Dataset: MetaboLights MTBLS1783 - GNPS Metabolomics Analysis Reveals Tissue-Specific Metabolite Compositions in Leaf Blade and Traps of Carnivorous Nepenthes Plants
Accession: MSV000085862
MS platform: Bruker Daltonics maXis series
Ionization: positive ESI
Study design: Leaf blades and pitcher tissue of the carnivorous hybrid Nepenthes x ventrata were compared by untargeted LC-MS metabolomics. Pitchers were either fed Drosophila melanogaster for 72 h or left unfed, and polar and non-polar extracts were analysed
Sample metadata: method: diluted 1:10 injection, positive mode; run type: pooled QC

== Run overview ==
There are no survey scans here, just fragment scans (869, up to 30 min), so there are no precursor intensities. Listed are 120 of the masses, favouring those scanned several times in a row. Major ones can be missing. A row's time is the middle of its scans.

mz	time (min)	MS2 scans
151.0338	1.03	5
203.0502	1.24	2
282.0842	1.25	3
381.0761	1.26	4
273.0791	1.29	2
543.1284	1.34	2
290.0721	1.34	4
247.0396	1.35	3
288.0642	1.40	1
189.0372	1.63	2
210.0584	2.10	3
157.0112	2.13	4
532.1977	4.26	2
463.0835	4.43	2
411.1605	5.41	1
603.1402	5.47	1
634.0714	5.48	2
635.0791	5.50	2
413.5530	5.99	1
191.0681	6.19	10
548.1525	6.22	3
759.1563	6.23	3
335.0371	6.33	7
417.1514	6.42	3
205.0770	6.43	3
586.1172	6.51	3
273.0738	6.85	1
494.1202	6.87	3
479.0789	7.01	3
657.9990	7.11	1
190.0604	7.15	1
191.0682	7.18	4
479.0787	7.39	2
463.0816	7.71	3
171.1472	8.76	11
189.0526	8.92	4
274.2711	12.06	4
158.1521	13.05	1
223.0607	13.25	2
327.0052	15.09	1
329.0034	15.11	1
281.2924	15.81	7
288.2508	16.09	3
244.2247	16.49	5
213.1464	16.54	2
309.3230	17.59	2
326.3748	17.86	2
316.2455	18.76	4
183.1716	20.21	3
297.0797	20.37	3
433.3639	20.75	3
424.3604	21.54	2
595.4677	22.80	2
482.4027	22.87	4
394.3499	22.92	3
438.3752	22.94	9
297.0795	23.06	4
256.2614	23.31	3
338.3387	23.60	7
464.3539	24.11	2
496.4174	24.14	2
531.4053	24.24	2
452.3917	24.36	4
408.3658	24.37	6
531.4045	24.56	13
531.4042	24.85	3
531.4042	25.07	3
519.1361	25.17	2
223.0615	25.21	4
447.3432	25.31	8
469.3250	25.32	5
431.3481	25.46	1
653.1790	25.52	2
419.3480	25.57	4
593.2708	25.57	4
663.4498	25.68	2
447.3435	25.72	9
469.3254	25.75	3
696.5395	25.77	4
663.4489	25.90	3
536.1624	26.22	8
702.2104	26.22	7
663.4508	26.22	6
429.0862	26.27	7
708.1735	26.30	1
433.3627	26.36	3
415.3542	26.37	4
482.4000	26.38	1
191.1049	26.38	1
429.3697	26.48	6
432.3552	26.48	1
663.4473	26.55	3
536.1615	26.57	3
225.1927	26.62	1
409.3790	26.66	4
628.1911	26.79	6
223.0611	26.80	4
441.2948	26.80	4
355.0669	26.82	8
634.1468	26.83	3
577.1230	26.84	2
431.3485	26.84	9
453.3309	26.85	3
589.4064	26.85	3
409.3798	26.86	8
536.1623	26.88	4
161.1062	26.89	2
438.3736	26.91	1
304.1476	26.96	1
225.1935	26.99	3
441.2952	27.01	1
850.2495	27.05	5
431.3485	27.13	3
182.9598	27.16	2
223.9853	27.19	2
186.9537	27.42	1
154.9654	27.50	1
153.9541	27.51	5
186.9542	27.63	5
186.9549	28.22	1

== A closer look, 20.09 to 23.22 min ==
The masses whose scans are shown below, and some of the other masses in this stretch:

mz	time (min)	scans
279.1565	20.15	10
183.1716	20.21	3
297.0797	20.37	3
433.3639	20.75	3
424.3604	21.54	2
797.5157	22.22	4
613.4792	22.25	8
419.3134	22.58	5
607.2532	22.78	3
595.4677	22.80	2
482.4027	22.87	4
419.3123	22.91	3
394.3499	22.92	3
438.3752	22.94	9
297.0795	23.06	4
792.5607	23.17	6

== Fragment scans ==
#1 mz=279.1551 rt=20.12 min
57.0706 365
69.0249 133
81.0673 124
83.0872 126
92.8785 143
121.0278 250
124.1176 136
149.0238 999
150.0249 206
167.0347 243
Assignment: Best ion formula, uncertain: C14H24NaO4+.

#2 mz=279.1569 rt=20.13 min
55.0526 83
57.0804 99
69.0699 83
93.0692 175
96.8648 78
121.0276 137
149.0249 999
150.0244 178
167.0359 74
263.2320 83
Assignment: Ion C16H23O4+, likely [M+H]+ of C16H22O4; structure open. Some main peaks are unassigned, so the spectrum may be mixed.

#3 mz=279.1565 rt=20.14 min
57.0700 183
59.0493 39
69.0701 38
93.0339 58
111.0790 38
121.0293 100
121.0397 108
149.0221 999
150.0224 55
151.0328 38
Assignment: Ion C16H23O4+, likely [M+H]+ of C16H22O4; structure open. Class: Benzene and substituted derivatives.
Candidates for C16H22O4 [M+H]+, with the chance of each: Dibutyl phthalate, CCCCOC(=O)c1ccccc1C(=O)OCCCC 26% | Diisobutyl phthalate, CC(C)COC(=O)c1ccccc1C(=O)OCC(C)C 15% | Octyl hydrogen phthalate, CCCCCCCCOC(=O)c1ccccc1C(=O)O 4% | 2-Methyl butyl propyl phthalate, CCCOC(=O)c1ccccc1C(=O)OCC(C)CC 4% | not listed 51%
Peak formulas, by exact mass: 57.0700: C4H9+ | 93.0339: C6H5O+ | 121.0293: C7H5O2+ | 149.0221: C8H5O3+

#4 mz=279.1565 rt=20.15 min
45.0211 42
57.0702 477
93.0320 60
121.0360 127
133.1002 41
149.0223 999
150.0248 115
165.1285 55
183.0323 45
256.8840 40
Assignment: Ion C16H23O4+, likely [M+H]+ of C16H22O4; structure open. Class: Benzene and substituted derivatives. A better scan would help confirm this.
Candidates for C16H22O4 [M+H]+, with the chance of each: Dibutyl phthalate, CCCCOC(=O)c1ccccc1C(=O)OCCCC 15% | Diisobutyl phthalate, CC(C)COC(=O)c1ccccc1C(=O)OCC(C)C 7% | MEHP, CCCCC(CC)COC(=O)c1ccccc1C(=O)O 6% | Octyl hydrogen phthalate, CCCCCCCCOC(=O)c1ccccc1C(=O)O 4% | not listed 68%
Peak formulas, by exact mass: 57.0702: C4H9+ | 133.1002: C10H13+ | 149.0223: C8H5O3+

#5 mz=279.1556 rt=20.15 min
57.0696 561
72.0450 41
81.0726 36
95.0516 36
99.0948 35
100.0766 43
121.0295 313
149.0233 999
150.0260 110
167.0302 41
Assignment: Ion C16H23O4+, likely [M+H]+ of C16H22O4; structure open. A better scan would help confirm this.
Candidates for C16H22O4 [M+H]+, with the chance of each: Diisobutyl phthalate, CC(C)COC(=O)c1ccccc1C(=O)OCC(C)C 6% | Dibutyl phthalate, CCCCOC(=O)c1ccccc1C(=O)OCCCC 5% | Octyl hydrogen phthalate, CCCCCCCCOC(=O)c1ccccc1C(=O)O 4% | 1-O-butyl 2-O-tert-butyl benzene-1,2-dicarboxylate, CCCCOC(=O)c1ccccc1C(=O)OC(C)(C)C 3% | not listed 82%
Peak formulas, by exact mass: 57.0696: C4H9+ | 149.0233: C8H5O3+

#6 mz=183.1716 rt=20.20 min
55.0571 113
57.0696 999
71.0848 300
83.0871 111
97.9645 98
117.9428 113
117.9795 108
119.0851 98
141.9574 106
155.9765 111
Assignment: Small ions: 71.0848 C5H11+. No confident formula. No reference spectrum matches.

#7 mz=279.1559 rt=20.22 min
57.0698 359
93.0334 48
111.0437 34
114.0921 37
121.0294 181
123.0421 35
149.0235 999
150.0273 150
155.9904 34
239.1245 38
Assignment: Best ion formula, uncertain: C16H23O4+. A better scan would help confirm this.
Peak formulas, by exact mass: 57.0698: C4H9+ | 93.0334: C6H5O+ | 121.0294: C7H5O2+ | 149.0235: C8H5O3+

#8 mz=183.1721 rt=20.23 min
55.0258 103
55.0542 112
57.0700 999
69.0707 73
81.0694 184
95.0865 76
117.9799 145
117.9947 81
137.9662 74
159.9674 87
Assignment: Best ion formula, uncertain: C12H23O+. A better scan would help confirm this.
Candidates for C12H24O2 [M+H-H2O]+, with the chance of each: Dodecanoic acid, CCCCCCCCCCCC(=O)O 27% | not listed 73%
Peak formulas, by exact mass: 55.0542: C4H7+ | 57.0700: C4H9+ | 69.0707: C5H9+ | 81.0694: C6H9+ | 95.0865: C7H11+ (loss of C5H12O)

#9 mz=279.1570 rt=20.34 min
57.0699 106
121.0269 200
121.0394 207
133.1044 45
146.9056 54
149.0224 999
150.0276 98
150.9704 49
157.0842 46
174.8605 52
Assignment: Ion C16H23O4+, likely [M+H]+ of C16H22O4; structure open. Class: Benzene and substituted derivatives.
Candidates for C16H22O4 [M+H]+, with the chance of each: Dibutyl phthalate, CCCCOC(=O)c1ccccc1C(=O)OCCCC 23% | Diisobutyl phthalate, CC(C)COC(=O)c1ccccc1C(=O)OCC(C)C 15% | Octyl hydrogen phthalate, CCCCCCCCOC(=O)c1ccccc1C(=O)O 11% | Butyl isobutyl phthalate, CCCCOC(=O)c1ccccc1C(=O)OCC(C)C 5% | not listed 46%
Peak formulas, by exact mass: 57.0699: C4H9+ | 121.0269: C7H5O2+ | 149.0224: C8H5O3+

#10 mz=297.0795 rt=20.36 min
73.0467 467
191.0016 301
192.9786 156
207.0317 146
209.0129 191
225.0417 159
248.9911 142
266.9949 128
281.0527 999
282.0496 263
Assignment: Likely siloxane background ion.

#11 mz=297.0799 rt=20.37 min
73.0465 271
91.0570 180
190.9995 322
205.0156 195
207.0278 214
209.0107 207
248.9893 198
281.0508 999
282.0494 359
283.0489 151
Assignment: Likely siloxane background ion.

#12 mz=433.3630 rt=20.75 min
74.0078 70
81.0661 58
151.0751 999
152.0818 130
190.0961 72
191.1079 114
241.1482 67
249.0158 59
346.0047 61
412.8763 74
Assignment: Best ion formula, uncertain: C28H49O3+. A better scan would help confirm this.
Candidates for C28H48O3 [M+H]+, with the chance of each: 13'-Hydroxy-gamma-tocopherol, Cc1c(O)cc2c(c1C)OC(C)(CCCC(C)CCCC(C)CCCC(C)CO)CC2 18% | not listed 82%
Peak formulas, by exact mass: 151.0751: C9H11O2+ | 152.0818: C9H12O2+•

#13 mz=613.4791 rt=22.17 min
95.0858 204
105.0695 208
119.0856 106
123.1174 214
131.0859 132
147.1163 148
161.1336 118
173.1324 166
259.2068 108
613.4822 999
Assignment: Ion C39H65O5+, likely [M+H]+ of C39H64O5; structure open. Class: Glycerolipids.
Peak formulas, by exact mass: 95.0858: C7H11+ | 105.0695: C8H9+ | 119.0856: C9H11+ | 123.1174: C9H15+ | 131.0859: C10H11+ | 147.1163: C11H15+ | 173.1324: C13H17+ | 259.2068: C18H27O+ | 613.4822: C39H65O5+ precursor

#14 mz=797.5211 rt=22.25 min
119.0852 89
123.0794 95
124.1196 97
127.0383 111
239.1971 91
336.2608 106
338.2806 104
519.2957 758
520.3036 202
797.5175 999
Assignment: Small ions: 119.0852 C9H11+. No confident formula. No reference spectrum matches.

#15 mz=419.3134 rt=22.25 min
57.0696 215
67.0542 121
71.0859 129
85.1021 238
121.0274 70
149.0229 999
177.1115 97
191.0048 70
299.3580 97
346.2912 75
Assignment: Ranked ion formulas (unconfirmed): C26H43O4+ 0.76. Assuming C26H43O4+: peaks explained: 149.0229 C8H5O3+, 121.0274 C7H5O2+, 85.1021 C6H13+, 71.0859 C5H11+, 67.0542 C5H7+, 57.0696 C4H9+. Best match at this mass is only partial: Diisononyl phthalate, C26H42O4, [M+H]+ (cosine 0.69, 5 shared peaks).

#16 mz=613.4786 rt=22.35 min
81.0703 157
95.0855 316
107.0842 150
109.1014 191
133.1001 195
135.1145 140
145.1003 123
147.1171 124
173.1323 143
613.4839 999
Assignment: Ion C39H65O5+, likely [M+H]+ of C39H64O5; structure open. Class: Glycerolipids.
Peak formulas, by exact mass: 81.0703: C6H9+ | 95.0855: C7H11+ | 107.0842: C8H11+ | 109.1014: C8H13+ | 133.1001: C10H13+ | 145.1003: C11H13+ | 147.1171: C11H15+ | 173.1323: C13H17+ | 613.4839: C39H65O5+ precursor

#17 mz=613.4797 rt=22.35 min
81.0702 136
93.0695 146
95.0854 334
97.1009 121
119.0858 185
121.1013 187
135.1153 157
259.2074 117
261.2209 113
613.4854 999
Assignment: Best ion formula, uncertain: C39H65O5+.
Peak formulas, by exact mass: 81.0702: C6H9+ | 93.0695: C7H9+ | 95.0854: C7H11+ | 97.1009: C7H13+ | 119.0858: C9H11+ | 121.1013: C9H13+ | 135.1153: C10H15+ | 261.2209: C18H29O+ | 613.4854: C39H65O5+ precursor

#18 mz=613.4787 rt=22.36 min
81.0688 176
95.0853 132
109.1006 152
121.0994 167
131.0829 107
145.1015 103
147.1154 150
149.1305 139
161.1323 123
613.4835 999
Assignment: Best ion formula, uncertain: C39H65O5+.
Peak formulas, by exact mass: 81.0688: C6H9+ | 95.0853: C7H11+ | 109.1006: C8H13+ | 145.1015: C11H13+ | 147.1154: C11H15+ | 161.1323: C12H17+ | 613.4835: C39H65O5+ precursor

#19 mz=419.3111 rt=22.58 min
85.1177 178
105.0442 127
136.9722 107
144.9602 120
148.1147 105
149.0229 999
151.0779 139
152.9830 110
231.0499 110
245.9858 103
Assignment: The ion is C26H43O4+. A better scan would help confirm this. Some main peaks are unassigned, so the spectrum may be mixed.

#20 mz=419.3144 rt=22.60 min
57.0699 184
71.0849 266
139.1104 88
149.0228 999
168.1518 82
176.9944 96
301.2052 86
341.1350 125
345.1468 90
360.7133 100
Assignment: The ion is C26H43O4+. A better scan would help confirm this.
Peak formulas, by exact mass: 57.0699: C4H9+ | 71.0849: C5H11+ | 139.1104: C9H15O+ | 149.0228: C8H5O3+

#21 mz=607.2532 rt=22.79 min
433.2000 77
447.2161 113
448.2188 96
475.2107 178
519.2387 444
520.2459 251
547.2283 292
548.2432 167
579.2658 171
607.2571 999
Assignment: Best ion formula, uncertain: C35H35N4O6+.
Peak formulas, by exact mass: 448.2188: C26H30N3O4+ | 519.2387: C32H31N4O3+ (loss of C3H4O3) | 607.2571: C35H35N4O6+ precursor

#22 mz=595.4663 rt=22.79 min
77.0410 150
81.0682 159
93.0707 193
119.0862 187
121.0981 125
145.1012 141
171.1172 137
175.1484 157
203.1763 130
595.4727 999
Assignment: Best ion formula, uncertain: C39H63O4+. A better scan would help confirm this.

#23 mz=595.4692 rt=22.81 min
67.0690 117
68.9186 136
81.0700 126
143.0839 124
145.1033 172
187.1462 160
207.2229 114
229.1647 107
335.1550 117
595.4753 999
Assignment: Best ion formula, uncertain: C39H63O4+. A better scan would help confirm this.

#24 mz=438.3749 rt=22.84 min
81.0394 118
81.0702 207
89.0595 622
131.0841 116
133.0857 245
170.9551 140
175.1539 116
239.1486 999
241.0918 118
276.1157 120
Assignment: Ion C23H52NO6+, likely [M+NH4]+ of C23H48O6; structure open. A better scan would help confirm this.
Candidates for C23H48O6 [M+NH4]+, with the chance of each: 2-[2-[2-[2-(2-tridecoxyethoxy)ethoxy]ethoxy]ethoxy]ethanol, CCCCCCCCCCCCCOCCOCCOCCOCCOCCO 25% | not listed 75%
Peak formulas, by exact mass: 81.0702: C6H9+ | 131.0841: C10H11+ | 239.1486: C10H23O6+

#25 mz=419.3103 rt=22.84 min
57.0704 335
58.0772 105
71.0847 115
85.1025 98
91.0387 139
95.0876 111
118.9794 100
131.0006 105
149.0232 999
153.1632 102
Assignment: Ion C26H43O4+, likely [M+H]+ of C26H42O4; structure open. Class: Benzene and substituted derivatives. A better scan would help confirm this.
Candidates for C26H42O4 [M+H]+, with the chance of each: Diisononyl phthalate, CC(C)CCCCCCOC(=O)c1ccccc1C(=O)OCCCCCCC(C)C 15% | Bis(3,5,5-trimethylhexyl) phthalate, CC(CCOC(=O)c1ccccc1C(=O)OCCC(C)CC(C)(C)C)CC(C)(C)C 3% | bis(4,6-dimethylheptyl) benzene-1,2-dicarboxylate, CC(C)CC(C)CCCOC(=O)c1ccccc1C(=O)OCCCC(C)CC(C)C 3% | Octyl decyl phthalate, CCCCCCCCCCOC(=O)c1ccccc1C(=O)OCCCCCCCC 3% | not listed 76%
Peak formulas, by exact mass: 57.0704: C4H9+ | 71.0847: C5H11+ | 91.0387: C3H7O3+ | 149.0232: C8H5O3+ | 153.1632: C11H21+

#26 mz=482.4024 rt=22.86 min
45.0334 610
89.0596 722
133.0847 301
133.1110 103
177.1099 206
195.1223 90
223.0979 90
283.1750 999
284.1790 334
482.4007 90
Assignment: Ion C25H56NO7+, likely [M+NH4]+ of C25H52O7; structure open. Class: Organooxygen compounds.
Candidates for C25H52O7 [M+NH4]+, with the chance of each: CCCCCCCCCCCCCOCCOCCOCCOCCOCCOCCO 12% | CCCCCCCCCCCC(C)OCCOCCOCCOCCOCCOCCO (in silico) 7% | not listed 81%
Peak formulas, by exact mass: 45.0334: C2H5O+ | 195.1223: C8H19O5+ | 283.1750: C12H27O7+ | 482.4007: C25H56NO7+ precursor

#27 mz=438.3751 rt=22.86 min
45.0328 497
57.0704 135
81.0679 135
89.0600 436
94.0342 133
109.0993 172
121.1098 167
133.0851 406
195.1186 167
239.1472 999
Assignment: Best ion formula, uncertain: C23H52NO6+. A better scan would help confirm this.

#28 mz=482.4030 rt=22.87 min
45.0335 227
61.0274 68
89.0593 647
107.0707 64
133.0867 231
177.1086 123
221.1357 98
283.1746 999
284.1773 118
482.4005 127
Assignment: Ion C25H56NO7+, likely [M+NH4]+ of C25H52O7; structure open. Class: Organooxygen compounds.
Candidates for C25H52O7 [M+NH4]+, with the chance of each: CCCCCCCCCCCCCOCCOCCOCCOCCOCCOCCO 12% | CCCCCCCCCCCC(C)OCCOCCOCCOCCOCCOCCO (in silico) 7% | not listed 81%
Peak formulas, by exact mass: 45.0335: C2H5O+ | 61.0274: C2H5O2+ | 107.0707: C4H11O3+ | 283.1746: C12H27O7+ | 482.4005: C25H56NO7+ precursor

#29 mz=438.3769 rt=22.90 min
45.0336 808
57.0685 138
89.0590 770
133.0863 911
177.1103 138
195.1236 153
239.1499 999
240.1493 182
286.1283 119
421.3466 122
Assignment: Ion C23H52NO6+, likely [M+NH4]+ of C23H48O6; structure open. Class: Organooxygen compounds.
Candidates for C23H48O6 [M+NH4]+, with the chance of each: 2-[2-[2-[2-(2-tridecoxyethoxy)ethoxy]ethoxy]ethoxy]ethanol, CCCCCCCCCCCCCOCCOCCOCCOCCOCCO 39% | CCCCCCCCCC(CCC)OCCOCCOCCOCCOCCO 4% | CCCCCCCC(CCCCC)OCCOCCOCCOCCOCCO 4% | not listed 53%
Peak formulas, by exact mass: 45.0336: C2H5O+ | 195.1236: C8H19O5+ | 239.1499: C10H23O6+

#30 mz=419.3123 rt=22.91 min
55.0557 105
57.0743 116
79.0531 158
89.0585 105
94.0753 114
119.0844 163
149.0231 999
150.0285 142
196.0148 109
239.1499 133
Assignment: Best ion formula, uncertain: C26H43O4+. Class: Benzene and substituted derivatives.
Candidates for C26H42O4 [M+H]+, with the chance of each: Diisononyl phthalate, CC(C)CCCCCCOC(=O)c1ccccc1C(=O)OCCCCCCC(C)C 10% | not listed 90%
Peak formulas, by exact mass: 79.0531: C6H7+ | 119.0844: C9H11+ | 149.0231: C8H5O3+

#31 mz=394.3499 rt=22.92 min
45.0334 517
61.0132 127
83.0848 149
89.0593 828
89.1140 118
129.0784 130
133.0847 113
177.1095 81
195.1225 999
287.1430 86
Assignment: Ion C21H48NO5+, likely [M+NH4]+ of C21H44O5; structure open. Class: Organooxygen compounds. A better scan would help confirm this.
Candidates for C21H44O5 [M+NH4]+, with the chance of each: 2-[2-[2-(2-tridecoxyethoxy)ethoxy]ethoxy]ethanol, CCCCCCCCCCCCCOCCOCCOCCOCCO 14% | CCCCCCCCCCCC(C)OCCOCCOCCOCCO (in silico) 3% | not listed 83%
Peak formulas, by exact mass: 45.0334: C2H5O+ | 83.0848: C6H11+ | 195.1225: C8H19O5+

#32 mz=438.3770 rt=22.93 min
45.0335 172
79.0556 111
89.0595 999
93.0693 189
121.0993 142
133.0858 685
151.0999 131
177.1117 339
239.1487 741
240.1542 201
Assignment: Best ion formula, uncertain: C23H52NO6+.
Candidates for C23H48O6 [M+NH4]+, with the chance of each: 2-[2-[2-[2-(2-tridecoxyethoxy)ethoxy]ethoxy]ethoxy]ethanol, CCCCCCCCCCCCCOCCOCCOCCOCCOCCO 39% | not listed 61%
Peak formulas, by exact mass: 45.0335: C2H5O+ | 93.0693: C7H9+ | 151.0999: C9H13NO+• | 239.1487: C10H23O6+

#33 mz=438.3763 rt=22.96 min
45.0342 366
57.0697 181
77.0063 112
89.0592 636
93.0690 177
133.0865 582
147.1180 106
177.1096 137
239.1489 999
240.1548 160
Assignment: Best ion formula, uncertain: C23H52NO6+.
Candidates for C23H48O6 [M+NH4]+, with the chance of each: 2-[2-[2-[2-(2-tridecoxyethoxy)ethoxy]ethoxy]ethoxy]ethanol, CCCCCCCCCCCCCOCCOCCOCCOCCOCCO 11% | not listed 89%
Peak formulas, by exact mass: 45.0342: C2H5O+ | 57.0697: C4H9+ | 93.0690: C7H9+ | 239.1489: C10H23O6+

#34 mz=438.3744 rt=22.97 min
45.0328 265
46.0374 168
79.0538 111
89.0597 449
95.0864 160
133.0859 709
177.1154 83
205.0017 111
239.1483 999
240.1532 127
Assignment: Best ion formula, uncertain: C23H52NO6+. A better scan would help confirm this.
Candidates for C23H48O6 [M+NH4]+, with the chance of each: 2-[2-[2-[2-(2-tridecoxyethoxy)ethoxy]ethoxy]ethoxy]ethanol, CCCCCCCCCCCCCOCCOCCOCCOCCOCCO 25% | not listed 75%
Peak formulas, by exact mass: 45.0328: C2H5O+ | 79.0538: C6H7+ | 95.0864: C7H11+ | 239.1483: C10H23O6+

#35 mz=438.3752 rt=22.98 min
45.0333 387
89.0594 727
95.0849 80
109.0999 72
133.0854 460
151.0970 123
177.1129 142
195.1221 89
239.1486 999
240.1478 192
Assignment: Best ion formula, uncertain: C23H52NO6+.
Candidates for C23H48O6 [M+NH4]+, with the chance of each: 2-[2-[2-[2-(2-tridecoxyethoxy)ethoxy]ethoxy]ethoxy]ethanol, CCCCCCCCCCCCCOCCOCCOCCOCCOCCO 39% | not listed 61%
Peak formulas, by exact mass: 45.0333: C2H5O+ | 95.0849: C7H11+ | 109.0999: C8H13+ | 151.0970: C6H15O4+ | 195.1221: C8H19O5+ | 239.1486: C10H23O6+

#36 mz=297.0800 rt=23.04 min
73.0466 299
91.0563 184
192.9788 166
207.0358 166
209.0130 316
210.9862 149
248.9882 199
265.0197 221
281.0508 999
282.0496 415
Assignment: Likely siloxane background ion.

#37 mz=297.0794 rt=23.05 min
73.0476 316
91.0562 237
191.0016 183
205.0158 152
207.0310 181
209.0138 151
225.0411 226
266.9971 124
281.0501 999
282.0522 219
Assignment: Likely siloxane background ion.

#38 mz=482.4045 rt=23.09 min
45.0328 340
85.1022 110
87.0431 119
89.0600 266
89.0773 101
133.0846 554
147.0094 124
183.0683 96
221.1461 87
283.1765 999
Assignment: Ion C25H56NO7+, likely [M+NH4]+ of C25H52O7; structure open. Class: Organooxygen compounds.
Candidates for C25H52O7 [M+NH4]+, with the chance of each: CCCCCCCCCCCCCOCCOCCOCCOCCOCCOCCO 12% | CCCCCCCCCCCC(C)OCCOCCOCCOCCOCCOCCO (in silico) 7% | not listed 81%
Peak formulas, by exact mass: 45.0328: C2H5O+ | 85.1022: C6H13+ | 87.0431: C4H7O2+ | 283.1765: C12H27O7+

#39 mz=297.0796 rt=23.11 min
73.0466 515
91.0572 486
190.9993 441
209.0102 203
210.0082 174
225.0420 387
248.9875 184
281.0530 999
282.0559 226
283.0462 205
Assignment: Likely siloxane background ion.

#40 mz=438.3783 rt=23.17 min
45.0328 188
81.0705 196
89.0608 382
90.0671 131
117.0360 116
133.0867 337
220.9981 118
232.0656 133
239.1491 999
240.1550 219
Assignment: Best ion formula, uncertain: C23H52NO6+. A better scan would help confirm this.
Candidates for C23H48O6 [M+NH4]+, with the chance of each: 2-[2-[2-[2-(2-tridecoxyethoxy)ethoxy]ethoxy]ethoxy]ethanol, CCCCCCCCCCCCCOCCOCCOCCOCCOCCO 24% | CCCCCCCCCC(CCC)OCCOCCOCCOCCOCCO 3% | not listed 73%
Peak formulas, by exact mass: 45.0328: C2H5O+ | 81.0705: C6H9+ | 239.1491: C10H23O6+

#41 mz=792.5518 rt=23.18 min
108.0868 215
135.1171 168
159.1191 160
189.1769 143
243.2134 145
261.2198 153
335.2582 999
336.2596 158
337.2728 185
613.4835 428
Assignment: Probably PA 42:7, C45H75O8P, as [M+NH4]+.
Peak formulas, by exact mass: 135.1171: C10H15+ | 261.2198: C18H29O+ | 335.2582: C21H35O3+ | 337.2728: C21H37O3+

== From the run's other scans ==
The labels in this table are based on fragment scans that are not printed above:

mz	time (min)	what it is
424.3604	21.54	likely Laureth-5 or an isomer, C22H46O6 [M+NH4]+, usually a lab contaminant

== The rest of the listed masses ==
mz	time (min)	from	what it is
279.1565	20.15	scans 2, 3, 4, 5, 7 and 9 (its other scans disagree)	probably C16H22O4 [M+H]+ (the spectrum may be mixed)
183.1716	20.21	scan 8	tentatively C12H23O+
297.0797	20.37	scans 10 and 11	probably a siloxane background ion
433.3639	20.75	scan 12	tentatively C28H49O3+
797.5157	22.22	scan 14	not assigned
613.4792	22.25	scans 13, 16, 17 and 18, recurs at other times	probably C39H64O5 [M+H]+ (perhaps background, or a peak's tail)
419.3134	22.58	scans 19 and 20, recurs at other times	probably C26H43O4+ (the spectrum may be mixed) (perhaps background, or a peak's tail)
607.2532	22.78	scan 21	tentatively C35H35N4O6+
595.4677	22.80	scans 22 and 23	tentatively C39H63O4+
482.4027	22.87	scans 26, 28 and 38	probably C25H52O7 [M+NH4]+
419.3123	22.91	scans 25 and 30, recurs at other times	probably C26H42O4 [M+H]+ (perhaps background, or a peak's tail)
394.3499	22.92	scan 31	probably C21H44O5 [M+NH4]+
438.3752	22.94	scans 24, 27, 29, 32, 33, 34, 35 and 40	probably C23H48O6 [M+NH4]+
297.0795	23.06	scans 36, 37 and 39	probably a siloxane background ion
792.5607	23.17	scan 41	likely PA 42:7, C45H75O8P [M+NH4]+